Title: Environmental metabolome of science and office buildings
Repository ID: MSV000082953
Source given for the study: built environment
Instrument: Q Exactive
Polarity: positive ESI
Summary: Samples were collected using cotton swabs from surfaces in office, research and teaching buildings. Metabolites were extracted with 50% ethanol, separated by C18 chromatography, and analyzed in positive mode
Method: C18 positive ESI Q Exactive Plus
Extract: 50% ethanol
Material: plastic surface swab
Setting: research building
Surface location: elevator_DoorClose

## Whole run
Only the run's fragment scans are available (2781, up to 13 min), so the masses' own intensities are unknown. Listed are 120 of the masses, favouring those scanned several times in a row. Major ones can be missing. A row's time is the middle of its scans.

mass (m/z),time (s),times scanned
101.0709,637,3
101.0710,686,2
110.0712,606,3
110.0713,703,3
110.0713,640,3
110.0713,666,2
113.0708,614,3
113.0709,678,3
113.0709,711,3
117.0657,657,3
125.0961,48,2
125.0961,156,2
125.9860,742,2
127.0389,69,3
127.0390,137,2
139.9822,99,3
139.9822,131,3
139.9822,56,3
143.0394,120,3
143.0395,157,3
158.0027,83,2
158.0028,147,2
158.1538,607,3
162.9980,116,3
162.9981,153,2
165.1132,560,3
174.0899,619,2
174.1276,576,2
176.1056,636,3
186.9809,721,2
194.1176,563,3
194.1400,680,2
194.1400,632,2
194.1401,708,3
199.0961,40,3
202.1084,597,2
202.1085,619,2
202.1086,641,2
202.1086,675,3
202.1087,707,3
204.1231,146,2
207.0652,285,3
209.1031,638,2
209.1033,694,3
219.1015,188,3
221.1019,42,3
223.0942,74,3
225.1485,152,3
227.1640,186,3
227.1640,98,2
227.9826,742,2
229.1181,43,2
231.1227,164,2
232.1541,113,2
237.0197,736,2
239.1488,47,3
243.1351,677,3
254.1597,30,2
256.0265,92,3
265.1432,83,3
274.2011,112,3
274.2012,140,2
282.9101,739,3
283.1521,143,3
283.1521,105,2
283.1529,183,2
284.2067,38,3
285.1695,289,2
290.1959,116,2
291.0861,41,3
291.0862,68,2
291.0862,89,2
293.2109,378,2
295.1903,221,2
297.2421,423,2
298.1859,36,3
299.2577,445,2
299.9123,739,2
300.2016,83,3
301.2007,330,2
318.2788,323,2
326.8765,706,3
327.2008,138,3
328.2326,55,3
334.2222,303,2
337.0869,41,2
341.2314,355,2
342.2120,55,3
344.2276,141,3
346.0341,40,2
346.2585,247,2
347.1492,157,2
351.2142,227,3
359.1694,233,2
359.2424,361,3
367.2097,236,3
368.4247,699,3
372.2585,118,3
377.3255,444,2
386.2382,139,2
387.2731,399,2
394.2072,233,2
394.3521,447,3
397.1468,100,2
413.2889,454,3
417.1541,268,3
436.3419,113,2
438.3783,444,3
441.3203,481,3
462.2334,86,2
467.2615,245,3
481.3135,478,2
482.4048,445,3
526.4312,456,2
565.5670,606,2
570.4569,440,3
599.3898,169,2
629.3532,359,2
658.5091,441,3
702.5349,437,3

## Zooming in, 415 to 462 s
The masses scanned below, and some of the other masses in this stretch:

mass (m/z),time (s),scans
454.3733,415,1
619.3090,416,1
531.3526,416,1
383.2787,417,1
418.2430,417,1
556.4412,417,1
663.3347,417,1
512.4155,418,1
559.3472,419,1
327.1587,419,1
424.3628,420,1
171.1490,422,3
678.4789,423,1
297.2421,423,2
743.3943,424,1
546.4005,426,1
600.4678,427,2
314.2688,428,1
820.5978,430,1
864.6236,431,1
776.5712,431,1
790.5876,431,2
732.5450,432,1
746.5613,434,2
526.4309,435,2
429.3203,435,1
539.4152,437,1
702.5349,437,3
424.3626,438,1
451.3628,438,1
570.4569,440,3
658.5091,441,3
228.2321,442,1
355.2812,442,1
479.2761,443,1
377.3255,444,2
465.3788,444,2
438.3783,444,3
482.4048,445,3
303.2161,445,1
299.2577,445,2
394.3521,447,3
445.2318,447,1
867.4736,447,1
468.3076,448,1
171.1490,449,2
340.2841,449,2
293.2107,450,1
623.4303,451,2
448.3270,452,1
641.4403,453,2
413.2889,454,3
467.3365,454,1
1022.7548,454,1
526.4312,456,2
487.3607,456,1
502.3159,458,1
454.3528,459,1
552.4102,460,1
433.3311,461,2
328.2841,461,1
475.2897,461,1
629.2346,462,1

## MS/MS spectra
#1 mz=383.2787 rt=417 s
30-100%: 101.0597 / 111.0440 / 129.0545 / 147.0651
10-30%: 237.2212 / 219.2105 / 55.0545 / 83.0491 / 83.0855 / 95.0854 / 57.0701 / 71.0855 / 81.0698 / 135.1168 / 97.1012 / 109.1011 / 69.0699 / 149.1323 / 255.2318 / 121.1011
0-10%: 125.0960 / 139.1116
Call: The ion is C22H39O5+.
Peak assignments:
55.0545: C4H7+
57.0701: C4H9+
69.0699: C5H9+
71.0855: C5H11+
81.0698: C6H9+
83.0491: C5H7O+
83.0855: C6H11+
95.0854: C7H11+
97.1012: C7H13+
101.0597: C5H9O2+
109.1011: C8H13+
111.0440: C6H7O2+
121.1011: C9H13+
125.0960: C8H13O+
129.0545: C6H9O3+
135.1168: C10H15+
139.1116: C9H15O+
147.0651: C6H11O4+
149.1323: C11H17+
219.2105: C16H27+
237.2212: C16H29O+
255.2318: C16H31O2+

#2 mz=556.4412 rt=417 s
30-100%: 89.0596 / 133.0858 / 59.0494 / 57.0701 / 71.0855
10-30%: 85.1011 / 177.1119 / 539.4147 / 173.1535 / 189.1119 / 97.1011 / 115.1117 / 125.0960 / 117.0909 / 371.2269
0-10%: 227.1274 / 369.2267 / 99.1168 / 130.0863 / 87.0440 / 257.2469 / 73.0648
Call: The ion is C28H62NO9+. Class: Organooxygen compounds.
Peak assignments:
57.0701: C4H9+
59.0494: C3H7O+
71.0855: C5H11+
73.0648: C4H9O+
85.1011: C6H13+
87.0440: C4H7O2+
89.0596: C4H9O2+
97.1011: C7H13+
99.1168: C7H15+
115.1117: C7H15O+
117.0909: C6H13O2+
125.0960: C8H13O+
133.0858: C6H13O3+
173.1535: C10H21O2+
177.1119: C8H17O4+
189.1119: C9H17O4+
227.1274: C12H19O4+
257.2469: C16H33O2+
371.2269: C16H35O9+
539.4147: C28H59O9+ (loss of NH3)

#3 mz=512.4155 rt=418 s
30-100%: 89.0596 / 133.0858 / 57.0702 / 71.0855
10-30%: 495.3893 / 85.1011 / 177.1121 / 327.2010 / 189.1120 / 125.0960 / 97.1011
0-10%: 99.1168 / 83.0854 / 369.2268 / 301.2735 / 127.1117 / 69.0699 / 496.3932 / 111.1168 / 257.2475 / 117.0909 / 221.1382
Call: Tentatively Dodecylheptaglycol, CCCCCCCCCCCCOCCOCCOCCOCCOCCOCCOCCO or a related isomer (C26H54O8, [M+NH4]+). Class: Organooxygen compounds.
Peak assignments:
57.0702: C4H9+
69.0699: C5H9+
71.0855: C5H11+
83.0854: C6H11+
85.1011: C6H13+
89.0596: C4H9O2+
97.1011: C7H13+
99.1168: C7H15+
111.1168: C8H15+
117.0909: C6H13O2+
125.0960: C8H13O+
127.1117: C8H15O+
133.0858: C6H13O3+
177.1121: C8H17O4+
189.1120: C9H17O4+
221.1382: C10H21O5+
257.2475: C16H33O2+
327.2010: C14H31O8+
495.3893: C26H55O8+ (loss of NH3)

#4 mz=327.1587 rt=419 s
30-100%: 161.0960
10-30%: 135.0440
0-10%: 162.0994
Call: The ion is C20H23O4+.
Peak assignments:
135.0440: C8H7O2+
161.0960: C11H13O+

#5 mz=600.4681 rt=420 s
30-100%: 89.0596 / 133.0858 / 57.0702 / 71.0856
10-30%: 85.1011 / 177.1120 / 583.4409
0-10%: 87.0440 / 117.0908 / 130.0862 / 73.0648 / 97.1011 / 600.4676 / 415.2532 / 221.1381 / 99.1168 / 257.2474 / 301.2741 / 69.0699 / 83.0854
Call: The ion is C30H66NO10+. Class: Organooxygen compounds.
Peak assignments:
57.0702: C4H9+
69.0699: C5H9+
71.0856: C5H11+
73.0648: C4H9O+
83.0854: C6H11+
85.1011: C6H13+
87.0440: C4H7O2+
89.0596: C4H9O2+
97.1011: C7H13+
99.1168: C7H15+
117.0908: C6H13O2+
133.0858: C6H13O3+
177.1120: C8H17O4+
221.1381: C10H21O5+
257.2474: C16H33O2+
301.2741: C18H37O3+
415.2532: C18H39O10+
583.4409: C30H63O10+ (loss of NH3)
600.4676: C30H66NO10+ (precursor)

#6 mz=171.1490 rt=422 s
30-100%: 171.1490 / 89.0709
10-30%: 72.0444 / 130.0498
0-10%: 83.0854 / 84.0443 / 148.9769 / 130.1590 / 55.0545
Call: C9H19N2O+; most likely C9H18N2O as [M+H]+. No structure assigned.
Structure candidates for C9H18N2O [M+H]+, most likely first:
3-Cyclohexyl-1,1-dimethylurea, CN(C)C(=O)NC1CCCCC1, p=0.14
not listed, p=0.86
Peak assignments:
55.0545: C4H7+
72.0444: C3H6NO+ (loss of C6H13N)
83.0854: C6H11+ (loss of C3H8N2O)
84.0443: C4H6NO+ (loss of C5H13N)
89.0709: C3H9N2O+ (loss of C6H10)
171.1490: C9H19N2O+ (precursor)

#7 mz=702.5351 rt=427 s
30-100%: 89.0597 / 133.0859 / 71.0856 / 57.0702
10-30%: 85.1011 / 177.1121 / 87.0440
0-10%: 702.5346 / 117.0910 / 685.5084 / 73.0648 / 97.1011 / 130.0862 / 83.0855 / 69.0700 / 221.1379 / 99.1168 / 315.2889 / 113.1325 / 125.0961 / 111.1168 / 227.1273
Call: C35H76NO12+; most likely C35H72O12 as [M+NH4]+. No structure assigned. Class: Organooxygen compounds.
Peak assignments:
57.0702: C4H9+
69.0700: C5H9+
71.0856: C5H11+
73.0648: C4H9O+
83.0855: C6H11+
85.1011: C6H13+
87.0440: C4H7O2+
89.0597: C4H9O2+
97.1011: C7H13+
99.1168: C7H15+
111.1168: C8H15+
113.1325: C8H17+
117.0910: C6H13O2+
125.0961: C8H13O+
133.0859: C6H13O3+
177.1121: C8H17O4+
221.1379: C10H21O5+
227.1273: C12H19O4+
315.2889: C19H39O3+
685.5084: C35H73O12+ (loss of NH3)
702.5346: C35H76NO12+ (precursor)

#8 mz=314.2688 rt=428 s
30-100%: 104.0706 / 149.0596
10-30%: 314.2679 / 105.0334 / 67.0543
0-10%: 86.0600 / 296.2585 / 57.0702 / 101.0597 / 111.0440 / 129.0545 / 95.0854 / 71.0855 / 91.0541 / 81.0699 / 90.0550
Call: C18H36NO3+; most likely C18H35NO3 as [M+H]+. No structure assigned.
Peak assignments:
57.0702: C4H9+
67.0543: C5H7+
71.0855: C5H11+
81.0699: C6H9+
86.0600: C4H8NO+
90.0550: C3H8NO2+
91.0541: C7H7+
95.0854: C7H11+
101.0597: C5H9O2+
104.0706: C4H10NO2+
105.0334: C7H5O+
111.0440: C6H7O2+
129.0545: C6H9O3+
296.2585: C18H34NO2+ (loss of H2O)
314.2679: C18H36NO3+ (precursor)

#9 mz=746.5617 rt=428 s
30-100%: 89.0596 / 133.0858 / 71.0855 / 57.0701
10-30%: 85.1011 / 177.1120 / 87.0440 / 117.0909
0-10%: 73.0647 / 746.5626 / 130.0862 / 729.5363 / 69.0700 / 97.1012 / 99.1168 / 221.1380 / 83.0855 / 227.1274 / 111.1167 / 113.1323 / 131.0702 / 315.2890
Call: C37H80NO13+; most likely C37H76O13 as [M+NH4]+. No structure assigned. Class: Organooxygen compounds.
Peak assignments:
57.0701: C4H9+
69.0700: C5H9+
71.0855: C5H11+
73.0647: C4H9O+
83.0855: C6H11+
85.1011: C6H13+
87.0440: C4H7O2+
89.0596: C4H9O2+
97.1012: C7H13+
99.1168: C7H15+
111.1167: C8H15+
113.1323: C8H17+
117.0909: C6H13O2+
131.0702: C6H11O3+
133.0858: C6H13O3+
177.1120: C8H17O4+
221.1380: C10H21O5+
227.1274: C12H19O4+
315.2890: C19H39O3+
729.5363: C37H77O13+ (loss of NH3)
746.5626: C37H80NO13+ (precursor)

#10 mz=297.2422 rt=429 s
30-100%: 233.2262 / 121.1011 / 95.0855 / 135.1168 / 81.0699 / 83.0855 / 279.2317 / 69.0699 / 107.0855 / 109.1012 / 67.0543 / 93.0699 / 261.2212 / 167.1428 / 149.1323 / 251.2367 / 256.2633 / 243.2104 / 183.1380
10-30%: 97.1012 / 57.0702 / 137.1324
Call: The ion is C18H33O3+.
Peak assignments:
57.0702: C4H9+
67.0543: C5H7+
69.0699: C5H9+
81.0699: C6H9+
83.0855: C6H11+
93.0699: C7H9+
95.0855: C7H11+
97.1012: C7H13+
107.0855: C8H11+
109.1012: C8H13+
121.1011: C9H13+
135.1168: C10H15+
137.1324: C10H17+
149.1323: C11H17+
167.1428: C11H19O+
183.1380: C11H19O2+
233.2262: C17H29+ (loss of CH2O2 + H2O)
243.2104: C18H27+ (loss of 3 H2O)
251.2367: C17H31O+ (loss of CH2O2)
261.2212: C18H29O+ (loss of 2 H2O)
279.2317: C18H31O2+ (loss of H2O)

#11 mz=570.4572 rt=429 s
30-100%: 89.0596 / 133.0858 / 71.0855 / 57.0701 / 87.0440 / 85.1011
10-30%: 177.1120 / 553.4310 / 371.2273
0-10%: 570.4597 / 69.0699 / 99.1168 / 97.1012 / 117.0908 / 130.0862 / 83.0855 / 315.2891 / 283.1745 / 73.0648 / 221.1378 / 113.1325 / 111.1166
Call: The ion is C29H64NO9+.
Peak assignments:
57.0701: C4H9+
69.0699: C5H9+
71.0855: C5H11+
73.0648: C4H9O+
83.0855: C6H11+
85.1011: C6H13+
87.0440: C4H7O2+
89.0596: C4H9O2+
97.1012: C7H13+
99.1168: C7H15+
111.1166: C8H15+
113.1325: C8H17+
117.0908: C6H13O2+
133.0858: C6H13O3+
177.1120: C8H17O4+
221.1378: C10H21O5+
283.1745: C12H27O7+
371.2273: C16H35O9+
553.4310: C29H61O9+ (loss of NH3)
570.4597: C29H64NO9+ (precursor)

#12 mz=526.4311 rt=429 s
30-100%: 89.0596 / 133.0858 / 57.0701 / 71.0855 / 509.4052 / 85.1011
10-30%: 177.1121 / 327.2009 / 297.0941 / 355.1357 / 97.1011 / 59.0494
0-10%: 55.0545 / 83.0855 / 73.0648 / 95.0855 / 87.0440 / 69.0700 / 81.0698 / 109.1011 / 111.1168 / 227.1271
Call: C27H60NO8+; most likely C27H56O8 as [M+NH4]+. No structure assigned. Class: Organooxygen compounds.
Peak assignments:
55.0545: C4H7+
57.0701: C4H9+
59.0494: C3H7O+
69.0700: C5H9+
71.0855: C5H11+
73.0648: C4H9O+
81.0698: C6H9+
83.0855: C6H11+
85.1011: C6H13+
87.0440: C4H7O2+
95.0855: C7H11+
97.1011: C7H13+
109.1011: C8H13+
111.1168: C8H15+
227.1271: C12H19O4+
327.2009: C14H31O8+
509.4052: C27H57O8+ (loss of NH3)

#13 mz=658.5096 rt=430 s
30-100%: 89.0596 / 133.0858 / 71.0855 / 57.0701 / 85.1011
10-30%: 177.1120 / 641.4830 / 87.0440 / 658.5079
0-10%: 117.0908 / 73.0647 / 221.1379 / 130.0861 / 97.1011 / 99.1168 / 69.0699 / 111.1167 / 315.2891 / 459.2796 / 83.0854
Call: The ion is C33H72NO11+.
Peak assignments:
57.0701: C4H9+
69.0699: C5H9+
71.0855: C5H11+
73.0647: C4H9O+
83.0854: C6H11+
85.1011: C6H13+
87.0440: C4H7O2+
89.0596: C4H9O2+
97.1011: C7H13+
99.1168: C7H15+
111.1167: C8H15+
117.0908: C6H13O2+
133.0858: C6H13O3+
177.1120: C8H17O4+
221.1379: C10H21O5+
315.2891: C19H39O3+
459.2796: C20H43O11+
641.4830: C33H69O11+ (loss of NH3)
658.5079: C33H72NO11+ (precursor)

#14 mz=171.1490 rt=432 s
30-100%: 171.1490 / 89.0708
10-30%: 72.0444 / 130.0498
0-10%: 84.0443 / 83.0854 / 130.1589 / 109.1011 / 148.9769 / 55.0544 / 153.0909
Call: C9H19N2O+; most likely C9H18N2O as [M+H]+. No structure assigned.
Structure candidates for C9H18N2O [M+H]+, most likely first:
3-Cyclohexyl-1,1-dimethylurea, CN(C)C(=O)NC1CCCCC1, p=0.14
not listed, p=0.86
Peak assignments:
55.0544: C4H7+
72.0444: C3H6NO+ (loss of C6H13N)
83.0854: C6H11+ (loss of C3H8N2O)
84.0443: C4H6NO+ (loss of C5H13N)
89.0708: C3H9N2O+ (loss of C6H10)
109.1011: C8H13+ (loss of CH6N2O)
171.1490: C9H19N2O+ (precursor)

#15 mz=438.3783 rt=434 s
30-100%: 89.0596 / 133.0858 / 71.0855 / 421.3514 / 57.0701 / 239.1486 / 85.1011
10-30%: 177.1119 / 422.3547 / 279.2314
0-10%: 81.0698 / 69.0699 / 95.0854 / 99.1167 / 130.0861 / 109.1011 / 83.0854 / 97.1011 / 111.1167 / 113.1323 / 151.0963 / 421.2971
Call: C23H52NO6+; most likely C23H48O6 as [M+NH4]+. No structure assigned.
Peak assignments:
57.0701: C4H9+
69.0699: C5H9+
71.0855: C5H11+
81.0698: C6H9+
83.0854: C6H11+
85.1011: C6H13+
95.0854: C7H11+
97.1011: C7H13+
99.1167: C7H15+
109.1011: C8H13+
111.1167: C8H15+
113.1323: C8H17+
151.0963: C6H15O4+
239.1486: C10H23O6+
421.3514: C23H49O6+ (loss of NH3)

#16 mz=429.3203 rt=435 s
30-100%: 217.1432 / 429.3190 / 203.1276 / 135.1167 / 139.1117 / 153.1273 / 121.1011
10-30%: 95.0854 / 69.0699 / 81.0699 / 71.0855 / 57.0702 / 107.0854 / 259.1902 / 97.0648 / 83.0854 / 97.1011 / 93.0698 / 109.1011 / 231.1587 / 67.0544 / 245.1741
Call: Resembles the [M+H]+ spectrum of FA 18:1 (m/z 283.2632); the precursor differs by +C6H10O4. Ion C24H45O6+, neutral C24H44O6. The formula is firmer than the structure.
Peak assignments:
57.0702: C4H9+
67.0544: C5H7+
69.0699: C5H9+
71.0855: C5H11+
81.0699: C6H9+
83.0854: C6H11+
93.0698: C7H9+
95.0854: C7H11+
97.0648: C6H9O+
97.1011: C7H13+
107.0854: C8H11+
109.1011: C8H13+
121.1011: C9H13+
135.1167: C10H15+
139.1117: C9H15O+
153.1273: C10H17O+
203.1276: C10H19O4+
217.1432: C11H21O4+
231.1587: C12H23O4+
429.3190: C24H45O6+ (precursor)

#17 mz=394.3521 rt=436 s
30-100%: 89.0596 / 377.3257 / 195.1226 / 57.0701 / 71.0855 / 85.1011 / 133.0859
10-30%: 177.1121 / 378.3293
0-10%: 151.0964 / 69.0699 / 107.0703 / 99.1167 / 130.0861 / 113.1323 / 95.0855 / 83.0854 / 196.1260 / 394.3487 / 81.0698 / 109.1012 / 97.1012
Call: C21H48NO5+; most likely C21H44O5 as [M+NH4]+. No structure assigned. Class: Organooxygen compounds.
Peak assignments:
57.0701: C4H9+
69.0699: C5H9+
71.0855: C5H11+
81.0698: C6H9+
83.0854: C6H11+
85.1011: C6H13+
95.0855: C7H11+
97.1012: C7H13+
99.1167: C7H15+
107.0703: C4H11O3+
109.1012: C8H13+
113.1323: C8H17+
151.0964: C6H15O4+
195.1226: C8H19O5+
377.3257: C21H45O5+ (loss of NH3)
394.3487: C21H48NO5+ (precursor)

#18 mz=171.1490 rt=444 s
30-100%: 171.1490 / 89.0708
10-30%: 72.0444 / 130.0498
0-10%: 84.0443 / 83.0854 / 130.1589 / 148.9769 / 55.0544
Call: C9H19N2O+; most likely C9H18N2O as [M+H]+. No structure assigned.
Structure candidates for C9H18N2O [M+H]+, most likely first:
3-Cyclohexyl-1,1-dimethylurea, CN(C)C(=O)NC1CCCCC1, p=0.14
not listed, p=0.86
Peak assignments:
55.0544: C4H7+
72.0444: C3H6NO+ (loss of C6H13N)
83.0854: C6H11+ (loss of C3H8N2O)
84.0443: C4H6NO+ (loss of C5H13N)
89.0708: C3H9N2O+ (loss of C6H10)
171.1490: C9H19N2O+ (precursor)

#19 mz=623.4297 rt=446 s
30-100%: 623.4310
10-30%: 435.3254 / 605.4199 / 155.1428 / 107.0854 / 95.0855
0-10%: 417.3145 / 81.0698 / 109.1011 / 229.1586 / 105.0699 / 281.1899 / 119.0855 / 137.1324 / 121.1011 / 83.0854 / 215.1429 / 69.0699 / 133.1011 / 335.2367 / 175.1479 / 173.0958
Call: The ion is C39H59O6+.
Peak assignments:
69.0699: C5H9+
81.0698: C6H9+
83.0854: C6H11+
95.0855: C7H11+
105.0699: C8H9+
107.0854: C8H11+
109.1011: C8H13+
119.0855: C9H11+
121.1011: C9H13+
133.1011: C10H13+
137.1324: C10H17+
155.1428: C10H19O+
173.0958: C12H13O+
175.1479: C13H19+
215.1429: C15H19O+
229.1586: C16H21O+
281.1899: C20H25O+
335.2367: C24H31O+
417.3145: C30H41O+
435.3254: C30H43O2+
605.4199: C39H57O5+ (loss of H2O)
623.4310: C39H59O6+ (precursor)

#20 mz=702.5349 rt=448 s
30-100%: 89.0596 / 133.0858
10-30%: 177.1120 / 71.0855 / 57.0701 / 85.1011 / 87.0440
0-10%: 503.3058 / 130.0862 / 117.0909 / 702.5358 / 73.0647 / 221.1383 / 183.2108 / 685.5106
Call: C35H76NO12+; most likely C35H72O12 as [M+NH4]+. No structure assigned. Class: Organooxygen compounds.
Peak assignments:
57.0701: C4H9+
71.0855: C5H11+
73.0647: C4H9O+
85.1011: C6H13+
87.0440: C4H7O2+
89.0596: C4H9O2+
117.0909: C6H13O2+
133.0858: C6H13O3+
177.1120: C8H17O4+
183.2108: C13H27+
221.1383: C10H21O5+
503.3058: C22H47O12+
685.5106: C35H73O12+ (loss of NH3)
702.5358: C35H76NO12+ (precursor)

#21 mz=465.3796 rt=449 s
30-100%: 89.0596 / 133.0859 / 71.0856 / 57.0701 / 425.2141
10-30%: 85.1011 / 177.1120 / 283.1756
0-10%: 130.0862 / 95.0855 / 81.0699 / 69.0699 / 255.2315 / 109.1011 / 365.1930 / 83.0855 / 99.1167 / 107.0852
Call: C25H53O7+; most likely C25H52O7 as [M+H]+. No structure assigned. Class: Organooxygen compounds.
Peak assignments:
57.0701: C4H9+
69.0699: C5H9+
71.0856: C5H11+
81.0699: C6H9+
83.0855: C6H11+
85.1011: C6H13+
95.0855: C7H11+
99.1167: C7H15+
107.0852: C8H11+
109.1011: C8H13+
255.2315: C16H31O2+
283.1756: C12H27O7+

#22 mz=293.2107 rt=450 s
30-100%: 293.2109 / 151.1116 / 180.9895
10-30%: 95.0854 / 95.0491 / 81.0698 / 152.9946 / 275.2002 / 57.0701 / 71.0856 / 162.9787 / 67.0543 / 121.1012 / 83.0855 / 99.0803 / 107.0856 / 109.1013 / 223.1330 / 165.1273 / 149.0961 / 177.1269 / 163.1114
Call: The ion is C18H29O3+.
Peak assignments:
57.0701: C4H9+
67.0543: C5H7+
71.0856: C5H11+
81.0698: C6H9+
83.0855: C6H11+
95.0491: C6H7O+
95.0854: C7H11+
99.0803: C6H11O+
107.0856: C8H11+
109.1013: C8H13+
121.1012: C9H13+
149.0961: C10H13O+
151.1116: C10H15O+
163.1114: C11H15O+
165.1273: C11H17O+
177.1269: C12H17O+
223.1330: C13H19O3+ (loss of C5H10)
275.2002: C18H27O2+ (loss of H2O)
293.2109: C18H29O3+ (precursor)

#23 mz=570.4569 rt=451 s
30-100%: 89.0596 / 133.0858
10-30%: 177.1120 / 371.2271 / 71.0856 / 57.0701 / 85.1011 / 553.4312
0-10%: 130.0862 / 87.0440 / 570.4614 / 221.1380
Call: The ion is C29H64NO9+.
Peak assignments:
57.0701: C4H9+
71.0856: C5H11+
85.1011: C6H13+
87.0440: C4H7O2+
89.0596: C4H9O2+
133.0858: C6H13O3+
177.1120: C8H17O4+
221.1380: C10H21O5+
371.2271: C16H35O9+
553.4312: C29H61O9+ (loss of NH3)
570.4614: C29H64NO9+ (precursor)

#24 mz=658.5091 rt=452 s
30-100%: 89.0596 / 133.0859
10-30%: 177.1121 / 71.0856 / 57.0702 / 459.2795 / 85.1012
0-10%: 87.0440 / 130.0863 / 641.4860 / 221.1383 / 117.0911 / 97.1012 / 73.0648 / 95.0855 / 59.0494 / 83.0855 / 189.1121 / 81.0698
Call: The ion is C33H72NO11+.
Peak assignments:
57.0702: C4H9+
59.0494: C3H7O+
71.0856: C5H11+
73.0648: C4H9O+
81.0698: C6H9+
83.0855: C6H11+
85.1012: C6H13+
87.0440: C4H7O2+
89.0596: C4H9O2+
95.0855: C7H11+
97.1012: C7H13+
117.0911: C6H13O2+
133.0859: C6H13O3+
177.1121: C8H17O4+
189.1121: C9H17O4+
221.1383: C10H21O5+
459.2795: C20H43O11+

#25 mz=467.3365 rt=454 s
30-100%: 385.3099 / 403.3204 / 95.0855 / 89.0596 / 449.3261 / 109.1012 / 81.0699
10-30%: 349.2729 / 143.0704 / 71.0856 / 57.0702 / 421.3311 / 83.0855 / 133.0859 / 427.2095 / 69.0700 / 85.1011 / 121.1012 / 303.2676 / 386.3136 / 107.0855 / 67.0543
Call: Ion formula probably C27H47O6+.
Peak assignments:
57.0702: C4H9+
67.0543: C5H7+
69.0700: C5H9+
71.0856: C5H11+
81.0699: C6H9+
83.0855: C6H11+
85.1011: C6H13+
95.0855: C7H11+
107.0855: C8H11+
109.1012: C8H13+
121.1012: C9H13+
143.0704: C7H11O3+
303.2676: C21H35O+
349.2729: C22H37O3+
385.3099: C26H41O2+
403.3204: C26H43O3+ (loss of CH2O2 + H2O)
421.3311: C26H45O4+ (loss of CH2O2)
449.3261: C27H45O5+ (loss of H2O)

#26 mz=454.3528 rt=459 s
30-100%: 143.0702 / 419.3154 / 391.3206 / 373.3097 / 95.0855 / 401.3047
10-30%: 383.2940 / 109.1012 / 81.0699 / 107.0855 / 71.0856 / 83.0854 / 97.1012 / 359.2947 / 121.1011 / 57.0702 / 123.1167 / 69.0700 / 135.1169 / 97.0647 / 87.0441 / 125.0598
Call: The ion is C26H48NO5+.
Peak assignments:
57.0702: C4H9+
69.0700: C5H9+
71.0856: C5H11+
81.0699: C6H9+
83.0854: C6H11+
87.0441: C4H7O2+
95.0855: C7H11+
97.0647: C6H9O+
97.1012: C7H13+
107.0855: C8H11+
109.1012: C8H13+
121.1011: C9H13+
123.1167: C9H15+
125.0598: C7H9O2+
135.1169: C10H15+
143.0702: C7H11O3+
359.2947: C24H39O2+
373.3097: C25H41O2+
383.2940: C26H39O2+
391.3206: C25H43O3+ (loss of CH5NO2)
401.3047: C26H41O3+ (loss of 2 H2O + NH3)
419.3154: C26H43O4+ (loss of H2O + NH3)

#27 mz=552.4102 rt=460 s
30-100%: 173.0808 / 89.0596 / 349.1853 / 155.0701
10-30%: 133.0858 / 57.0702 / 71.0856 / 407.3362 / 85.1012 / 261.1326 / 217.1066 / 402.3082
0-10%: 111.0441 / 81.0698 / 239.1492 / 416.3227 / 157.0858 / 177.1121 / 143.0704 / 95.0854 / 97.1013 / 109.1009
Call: C28H58NO9+; most likely C28H54O9 as [M+NH4]+. No structure assigned.
Structure candidates for C28H54O9 [M+NH4]+, most likely first:
CCCCCCCCCCCCOCCOCCOCCOCCOCCOC(=O)CCCCC(=O)O, p=0.49
not listed, p=0.51
Peak assignments:
57.0702: C4H9+
71.0856: C5H11+
81.0698: C6H9+
85.1012: C6H13+
89.0596: C4H9O2+
95.0854: C7H11+
97.1013: C7H13+
109.1009: C8H13+
111.0441: C6H7O2+
133.0858: C6H13O3+
143.0704: C7H11O3+
155.0701: C8H11O3+
157.0858: C8H13O3+
173.0808: C8H13O4+
177.1121: C8H17O4+
217.1066: C10H17O5+
239.1492: C10H23O6+
261.1326: C12H21O6+
407.3362: C22H47O6+

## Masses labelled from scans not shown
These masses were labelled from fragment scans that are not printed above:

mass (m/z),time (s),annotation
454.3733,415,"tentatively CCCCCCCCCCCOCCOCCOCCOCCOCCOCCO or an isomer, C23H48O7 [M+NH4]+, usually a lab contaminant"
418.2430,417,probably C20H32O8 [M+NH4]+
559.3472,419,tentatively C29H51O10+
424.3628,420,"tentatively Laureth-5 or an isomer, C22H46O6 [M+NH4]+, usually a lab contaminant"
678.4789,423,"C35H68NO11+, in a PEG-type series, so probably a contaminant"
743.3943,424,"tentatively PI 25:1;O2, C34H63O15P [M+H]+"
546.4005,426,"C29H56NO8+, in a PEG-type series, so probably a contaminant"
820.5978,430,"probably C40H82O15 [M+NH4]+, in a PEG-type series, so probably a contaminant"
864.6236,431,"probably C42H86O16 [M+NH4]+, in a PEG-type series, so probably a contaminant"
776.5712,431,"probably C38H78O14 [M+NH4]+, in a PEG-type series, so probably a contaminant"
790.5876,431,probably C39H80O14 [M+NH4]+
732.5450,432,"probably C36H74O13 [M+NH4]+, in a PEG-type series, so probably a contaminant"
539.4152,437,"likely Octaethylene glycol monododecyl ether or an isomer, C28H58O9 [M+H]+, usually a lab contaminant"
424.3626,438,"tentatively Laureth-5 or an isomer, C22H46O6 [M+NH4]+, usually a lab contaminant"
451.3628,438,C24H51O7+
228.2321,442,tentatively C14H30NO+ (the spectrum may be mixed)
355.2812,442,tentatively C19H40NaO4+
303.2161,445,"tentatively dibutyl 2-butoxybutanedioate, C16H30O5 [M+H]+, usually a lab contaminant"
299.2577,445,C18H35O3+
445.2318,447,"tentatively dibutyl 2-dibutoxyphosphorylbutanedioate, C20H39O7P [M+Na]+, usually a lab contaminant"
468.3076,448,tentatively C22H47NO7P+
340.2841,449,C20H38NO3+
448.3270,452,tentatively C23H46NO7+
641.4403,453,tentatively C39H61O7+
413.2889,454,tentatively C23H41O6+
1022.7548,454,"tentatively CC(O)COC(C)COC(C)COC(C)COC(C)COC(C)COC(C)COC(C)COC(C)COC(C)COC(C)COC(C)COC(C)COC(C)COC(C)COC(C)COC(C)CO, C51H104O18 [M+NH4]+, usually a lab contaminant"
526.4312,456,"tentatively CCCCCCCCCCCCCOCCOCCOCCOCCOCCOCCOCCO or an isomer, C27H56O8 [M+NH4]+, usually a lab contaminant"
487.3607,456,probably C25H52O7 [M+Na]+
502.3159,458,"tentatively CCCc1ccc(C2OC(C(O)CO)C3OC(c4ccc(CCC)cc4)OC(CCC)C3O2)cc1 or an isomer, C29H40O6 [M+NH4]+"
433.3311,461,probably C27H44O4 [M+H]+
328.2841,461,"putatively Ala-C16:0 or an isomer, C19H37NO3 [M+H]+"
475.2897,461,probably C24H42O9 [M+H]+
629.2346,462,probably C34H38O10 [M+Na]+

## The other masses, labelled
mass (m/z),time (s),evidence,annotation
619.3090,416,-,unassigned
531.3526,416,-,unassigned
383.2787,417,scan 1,C22H39O5+
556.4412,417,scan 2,"C28H62NO9+, in a PEG-type series, so probably a contaminant"
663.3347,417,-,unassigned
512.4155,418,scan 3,"tentatively Dodecylheptaglycol or an isomer, C26H54O8 [M+NH4]+, usually a lab contaminant"
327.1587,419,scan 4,C20H23O4+
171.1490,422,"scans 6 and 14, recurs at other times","probably C9H18N2O [M+H]+ (perhaps background, or a peak's tail)"
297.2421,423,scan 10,C18H33O3+
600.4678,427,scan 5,"C30H66NO10+, in a PEG-type series, so probably a contaminant"
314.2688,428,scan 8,probably C18H35NO3 [M+H]+
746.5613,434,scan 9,probably C37H76O13 [M+NH4]+
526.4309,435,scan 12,"probably C27H56O8 [M+NH4]+, in a PEG-type series, so probably a contaminant"
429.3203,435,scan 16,probably C24H44O6 [M+H]+
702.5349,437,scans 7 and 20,probably C35H72O12 [M+NH4]+
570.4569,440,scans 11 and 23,"C29H64NO9+, in a PEG-type series, so probably a contaminant"
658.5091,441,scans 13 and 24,C33H72NO11+
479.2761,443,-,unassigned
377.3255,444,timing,"probably [M+H]+ of the molecule that gives 394.3521 (C21H44O5), in a PEG-type series, so probably a contaminant"
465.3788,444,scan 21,probably C25H52O7 [M+H]+
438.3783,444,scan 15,"probably C23H48O6 [M+NH4]+, in a PEG-type series, so probably a contaminant"
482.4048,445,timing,probably [M+NH4]+ of the molecule that gives 465.3788 (C25H52O7)
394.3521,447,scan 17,"probably C21H44O5 [M+NH4]+, in a PEG-type series, so probably a contaminant"
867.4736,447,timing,"probably [2M+Na]+ of the molecule that gives 445.2318 (tentatively dibutyl 2-dibutoxyphosphorylbutanedioate), usually a lab contaminant"
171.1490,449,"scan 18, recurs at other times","probably C9H18N2O [M+H]+ (perhaps background, or a peak's tail)"
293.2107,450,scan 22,C18H29O3+
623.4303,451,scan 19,C39H59O6+
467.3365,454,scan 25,tentatively C27H47O6+
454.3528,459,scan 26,C26H48NO5+
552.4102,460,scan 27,probably C28H54O9 [M+NH4]+

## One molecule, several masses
- At 444 s, 2 masses probably come from one molecule, C25H52O7: 465.3788 [M+H]+ and 482.4048 [M+NH4]+.
- At 447 s, 2 masses probably come from one molecule, C21H44O5, in a PEG-type series, so probably a contaminant: 394.3521 [M+NH4]+ and 377.3255 [M+H]+.
- At 447 s, 2 masses probably come from one molecule, tentatively dibutyl 2-dibutoxyphosphorylbutanedioate (C20H39O7P), usually a lab contaminant: 445.2318 [M+Na]+ and 867.4736 [2M+Na]+.